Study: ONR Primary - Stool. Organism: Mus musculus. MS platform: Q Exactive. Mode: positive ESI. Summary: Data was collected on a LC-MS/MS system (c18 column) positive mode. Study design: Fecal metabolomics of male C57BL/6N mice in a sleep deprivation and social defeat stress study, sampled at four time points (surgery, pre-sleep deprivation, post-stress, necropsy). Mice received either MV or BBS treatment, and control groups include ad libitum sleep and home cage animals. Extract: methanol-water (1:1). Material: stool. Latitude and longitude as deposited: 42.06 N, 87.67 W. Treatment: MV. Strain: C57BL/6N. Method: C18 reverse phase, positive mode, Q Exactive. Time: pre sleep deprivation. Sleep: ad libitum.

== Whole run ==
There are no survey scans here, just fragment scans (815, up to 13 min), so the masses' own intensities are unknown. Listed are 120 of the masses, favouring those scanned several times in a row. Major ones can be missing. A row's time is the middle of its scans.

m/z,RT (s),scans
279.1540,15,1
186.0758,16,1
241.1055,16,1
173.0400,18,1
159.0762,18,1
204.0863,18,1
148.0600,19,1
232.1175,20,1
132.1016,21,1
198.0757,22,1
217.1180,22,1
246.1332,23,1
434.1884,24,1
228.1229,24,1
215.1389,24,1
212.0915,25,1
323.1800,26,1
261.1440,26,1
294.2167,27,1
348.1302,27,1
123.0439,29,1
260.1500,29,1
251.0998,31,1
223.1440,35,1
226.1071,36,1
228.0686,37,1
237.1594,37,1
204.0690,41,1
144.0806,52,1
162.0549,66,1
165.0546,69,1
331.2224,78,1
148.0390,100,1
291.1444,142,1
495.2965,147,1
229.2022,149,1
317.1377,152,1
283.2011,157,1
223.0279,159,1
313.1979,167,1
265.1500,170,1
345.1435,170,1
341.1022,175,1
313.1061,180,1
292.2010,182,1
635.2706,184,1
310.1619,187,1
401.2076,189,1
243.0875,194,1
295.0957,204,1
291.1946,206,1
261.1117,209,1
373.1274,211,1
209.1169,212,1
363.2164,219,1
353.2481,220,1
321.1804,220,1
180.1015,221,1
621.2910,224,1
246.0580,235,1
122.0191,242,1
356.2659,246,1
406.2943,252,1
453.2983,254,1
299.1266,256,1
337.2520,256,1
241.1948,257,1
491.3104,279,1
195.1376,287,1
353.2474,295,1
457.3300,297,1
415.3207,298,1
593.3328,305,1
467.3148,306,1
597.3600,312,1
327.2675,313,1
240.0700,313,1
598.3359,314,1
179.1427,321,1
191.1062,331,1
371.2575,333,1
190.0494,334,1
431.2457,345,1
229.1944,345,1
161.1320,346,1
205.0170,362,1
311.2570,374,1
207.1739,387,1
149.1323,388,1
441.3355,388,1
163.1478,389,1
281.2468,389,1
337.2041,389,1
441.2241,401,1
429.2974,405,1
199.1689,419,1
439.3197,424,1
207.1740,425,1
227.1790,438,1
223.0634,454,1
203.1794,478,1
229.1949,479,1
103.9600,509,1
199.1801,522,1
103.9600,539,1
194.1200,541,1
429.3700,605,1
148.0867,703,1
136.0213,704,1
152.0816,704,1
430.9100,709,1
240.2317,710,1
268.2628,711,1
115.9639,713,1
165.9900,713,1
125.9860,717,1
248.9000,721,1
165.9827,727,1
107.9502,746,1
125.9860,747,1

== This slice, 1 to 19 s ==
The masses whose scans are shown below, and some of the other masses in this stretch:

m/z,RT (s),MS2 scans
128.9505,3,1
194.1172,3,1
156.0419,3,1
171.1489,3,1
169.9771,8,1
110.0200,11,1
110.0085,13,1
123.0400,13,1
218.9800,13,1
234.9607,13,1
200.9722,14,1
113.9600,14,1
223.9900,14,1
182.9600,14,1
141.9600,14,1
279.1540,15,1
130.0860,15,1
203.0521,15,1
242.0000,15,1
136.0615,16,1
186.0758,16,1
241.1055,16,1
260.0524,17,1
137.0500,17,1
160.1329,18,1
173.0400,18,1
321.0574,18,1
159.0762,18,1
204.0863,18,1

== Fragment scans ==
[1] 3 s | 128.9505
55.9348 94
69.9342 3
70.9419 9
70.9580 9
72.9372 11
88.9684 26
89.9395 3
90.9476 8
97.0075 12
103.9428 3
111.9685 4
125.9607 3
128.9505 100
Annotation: Likely inorganic or metal-containing ion.

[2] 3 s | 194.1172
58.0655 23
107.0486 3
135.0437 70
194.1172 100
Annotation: [M]+ of C11H16NO2; a weak lead is (4-carboxyphenyl)methyl-trimethylazanium, C[N+](C)(C)Cc1ccc(C(=O)O)cc1 or something close to it.
Peak assignments:
m/z 194.1172 C11H16NO2+ (precursor)
m/z 135.0437 C8H7O2+ (loss of C3H9N)
m/z 58.0655 C3H8N+
Chance of each structure for C11H16NO2 [M]+:
(4-carboxyphenyl)methyl-trimethylazanium, C[N+](C)(C)Cc1ccc(C(=O)O)cc1 0.35
(3-carboxyphenyl)methyl-trimethylazanium, C[N+](C)(C)Cc1cccc(C(=O)O)c1 0.06
other 0.59

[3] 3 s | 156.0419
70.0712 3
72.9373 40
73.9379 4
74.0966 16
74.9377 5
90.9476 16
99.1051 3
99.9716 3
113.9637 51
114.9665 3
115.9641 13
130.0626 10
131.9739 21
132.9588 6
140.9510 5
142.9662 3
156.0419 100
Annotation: Likely inorganic or metal-containing ion. This scan alone may not settle the call.

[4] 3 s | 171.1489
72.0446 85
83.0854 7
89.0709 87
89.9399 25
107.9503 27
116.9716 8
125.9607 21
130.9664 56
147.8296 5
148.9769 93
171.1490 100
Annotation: Best ion formula, uncertain: C9H19N2O+.

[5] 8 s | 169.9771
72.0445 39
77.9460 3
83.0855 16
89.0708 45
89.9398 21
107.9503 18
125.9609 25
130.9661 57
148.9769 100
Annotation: Likely inorganic or metal-containing ion.

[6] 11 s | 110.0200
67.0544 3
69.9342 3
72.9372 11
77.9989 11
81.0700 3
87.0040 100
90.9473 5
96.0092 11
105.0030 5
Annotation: Likely inorganic or metal-containing ion. This scan alone may not settle the call.

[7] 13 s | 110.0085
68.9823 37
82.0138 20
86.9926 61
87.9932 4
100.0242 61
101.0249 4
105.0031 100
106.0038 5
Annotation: Probably not a sample metabolite as such: magnesium adduct ion, MgC3H4NO2+.

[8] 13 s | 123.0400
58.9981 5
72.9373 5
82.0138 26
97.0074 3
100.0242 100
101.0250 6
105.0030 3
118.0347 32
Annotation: Probably not a sample metabolite as such: magnesium adduct ion, MgC4H7N2O+.

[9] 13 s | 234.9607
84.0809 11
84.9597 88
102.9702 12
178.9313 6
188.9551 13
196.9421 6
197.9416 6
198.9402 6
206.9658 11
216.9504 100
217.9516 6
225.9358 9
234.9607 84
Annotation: Likely inorganic or metal-containing ion.

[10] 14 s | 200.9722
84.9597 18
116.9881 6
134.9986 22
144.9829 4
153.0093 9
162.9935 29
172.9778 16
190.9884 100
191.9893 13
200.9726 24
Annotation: Probably not a sample metabolite as such: magnesium adduct ion, MgC8H3NO2S+.

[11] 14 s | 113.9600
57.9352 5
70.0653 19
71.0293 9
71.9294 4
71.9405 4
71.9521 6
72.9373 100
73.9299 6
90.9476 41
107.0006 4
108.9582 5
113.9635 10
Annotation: Likely inorganic or metal-containing ion.

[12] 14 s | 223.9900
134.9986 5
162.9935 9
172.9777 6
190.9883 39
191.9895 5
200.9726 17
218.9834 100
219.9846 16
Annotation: Likely metal adduct ion.

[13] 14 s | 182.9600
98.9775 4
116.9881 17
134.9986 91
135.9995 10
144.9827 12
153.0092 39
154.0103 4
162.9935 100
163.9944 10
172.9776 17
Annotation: Probably not a sample metabolite as such: calcium adduct ion, CaC6H2NO2Na+.

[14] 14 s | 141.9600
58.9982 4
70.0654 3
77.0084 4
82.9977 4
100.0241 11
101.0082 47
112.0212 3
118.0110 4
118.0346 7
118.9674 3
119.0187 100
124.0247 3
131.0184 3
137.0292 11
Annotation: Likely inorganic or metal-containing ion. This scan alone may not settle the call.

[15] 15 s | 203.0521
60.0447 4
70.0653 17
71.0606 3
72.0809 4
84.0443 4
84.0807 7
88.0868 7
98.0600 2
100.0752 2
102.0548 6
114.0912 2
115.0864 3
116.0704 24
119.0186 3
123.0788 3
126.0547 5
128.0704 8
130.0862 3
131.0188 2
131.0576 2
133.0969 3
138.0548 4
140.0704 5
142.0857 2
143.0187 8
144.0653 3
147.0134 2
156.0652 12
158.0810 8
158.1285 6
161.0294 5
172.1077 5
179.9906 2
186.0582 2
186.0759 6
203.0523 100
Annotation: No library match. No confident formula. By mass alone: 138.0548 C7H8NO2+, 126.0547 C6H8NO2+, 98.0600 C5H8NO+, 84.0443 C4H6NO+.

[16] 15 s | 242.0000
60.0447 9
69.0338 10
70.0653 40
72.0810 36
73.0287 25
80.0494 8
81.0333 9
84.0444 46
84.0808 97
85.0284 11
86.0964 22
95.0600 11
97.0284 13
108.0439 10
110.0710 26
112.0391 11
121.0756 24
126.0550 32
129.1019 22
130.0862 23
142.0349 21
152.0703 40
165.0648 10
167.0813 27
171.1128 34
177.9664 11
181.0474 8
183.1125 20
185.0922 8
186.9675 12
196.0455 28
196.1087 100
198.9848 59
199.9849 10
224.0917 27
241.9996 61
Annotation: Likely inorganic or metal-containing ion. This scan alone may not settle the call.

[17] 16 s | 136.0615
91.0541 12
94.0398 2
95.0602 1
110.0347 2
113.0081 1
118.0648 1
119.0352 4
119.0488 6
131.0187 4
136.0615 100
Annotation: Ion formula C5H6N5+; adduct and structure open.

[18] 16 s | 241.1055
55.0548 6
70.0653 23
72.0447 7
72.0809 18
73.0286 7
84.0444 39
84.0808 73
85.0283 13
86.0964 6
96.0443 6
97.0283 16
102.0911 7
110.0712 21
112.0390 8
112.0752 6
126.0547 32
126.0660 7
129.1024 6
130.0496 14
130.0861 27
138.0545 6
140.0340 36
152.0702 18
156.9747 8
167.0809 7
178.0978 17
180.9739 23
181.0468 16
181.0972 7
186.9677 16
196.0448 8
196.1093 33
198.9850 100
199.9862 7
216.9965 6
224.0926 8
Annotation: Best ion formula, uncertain: C8H18KN4O2+. This ion alone may not settle the call.
Peak assignments:
m/z 130.0861 C6H12NO2+
m/z 129.1024 C6H13N2O+
m/z 126.0660 C5H8N3O+
m/z 126.0547 C6H8NO2+
m/z 112.0390 C5H6NO2+
m/z 110.0712 C5H8N3+
m/z 102.0911 C5H12NO+
m/z 97.0283 C5H5O2+
m/z 96.0443 C5H6NO+
m/z 86.0964 C5H12N+
m/z 85.0283 C4H5O2+
m/z 84.0808 C5H10N+
m/z 84.0444 C4H6NO+
m/z 73.0286 C3H5O2+
m/z 72.0809 C4H10N+
m/z 72.0447 C3H6NO+
m/z 70.0653 C4H8N+
m/z 55.0548 C4H7+

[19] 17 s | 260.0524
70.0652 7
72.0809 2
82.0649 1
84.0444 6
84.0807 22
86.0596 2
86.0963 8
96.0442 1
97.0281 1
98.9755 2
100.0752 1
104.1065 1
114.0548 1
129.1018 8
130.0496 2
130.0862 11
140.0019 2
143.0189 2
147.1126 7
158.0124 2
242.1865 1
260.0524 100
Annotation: Best ion formula, uncertain: C8H15KNO6+. This ion alone may not settle the call.
Peak assignments:
m/z 260.0524 C8H15KNO6+ (precursor)
m/z 130.0862 C6H12NO2+
m/z 130.0496 C5H8NO3+
m/z 114.0548 C5H8NO2+
m/z 104.1065 C5H14NO+
m/z 100.0752 C5H10NO+
m/z 97.0281 C5H5O2+
m/z 96.0442 C5H6NO+
m/z 86.0963 C5H12N+
m/z 86.0596 C4H8NO+
m/z 84.0807 C5H10N+
m/z 84.0444 C4H6NO+
m/z 82.0649 C5H8N+
m/z 72.0809 C4H10N+
m/z 70.0652 C4H8N+

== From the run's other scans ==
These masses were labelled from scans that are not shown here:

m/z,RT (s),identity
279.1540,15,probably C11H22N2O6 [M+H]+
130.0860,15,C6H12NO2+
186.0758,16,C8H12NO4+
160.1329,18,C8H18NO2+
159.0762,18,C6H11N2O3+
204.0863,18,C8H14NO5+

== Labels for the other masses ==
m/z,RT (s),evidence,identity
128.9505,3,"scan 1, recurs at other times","probably an inorganic or metal-containing ion (perhaps background, or a peak's tail)"
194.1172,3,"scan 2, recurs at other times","tentatively (4-carboxyphenyl)methyl-trimethylazanium or an isomer, C11H16NO2 [M]+, usually a lab contaminant (perhaps background, or a peak's tail)"
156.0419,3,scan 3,probably an inorganic or metal-containing ion
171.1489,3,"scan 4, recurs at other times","tentatively C9H19N2O+ (perhaps background, or a peak's tail)"
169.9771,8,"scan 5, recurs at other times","probably an inorganic or metal-containing ion (perhaps background, or a peak's tail)"
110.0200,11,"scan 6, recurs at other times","probably an inorganic or metal-containing ion (perhaps background, or a peak's tail)"
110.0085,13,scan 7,probably a magnesium adduct ion
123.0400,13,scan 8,probably a magnesium adduct ion
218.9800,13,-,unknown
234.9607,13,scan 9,probably an inorganic or metal-containing ion
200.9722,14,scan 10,probably a magnesium adduct ion
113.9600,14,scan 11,probably an inorganic or metal-containing ion
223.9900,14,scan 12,probably a metal adduct ion
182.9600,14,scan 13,probably a calcium adduct ion
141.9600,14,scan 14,probably an inorganic or metal-containing ion
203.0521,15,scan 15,unknown
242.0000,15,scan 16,probably an inorganic or metal-containing ion
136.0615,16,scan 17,probably C5H6N5+
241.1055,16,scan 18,tentatively C8H18KN4O2+
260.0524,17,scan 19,tentatively C8H15KNO6+
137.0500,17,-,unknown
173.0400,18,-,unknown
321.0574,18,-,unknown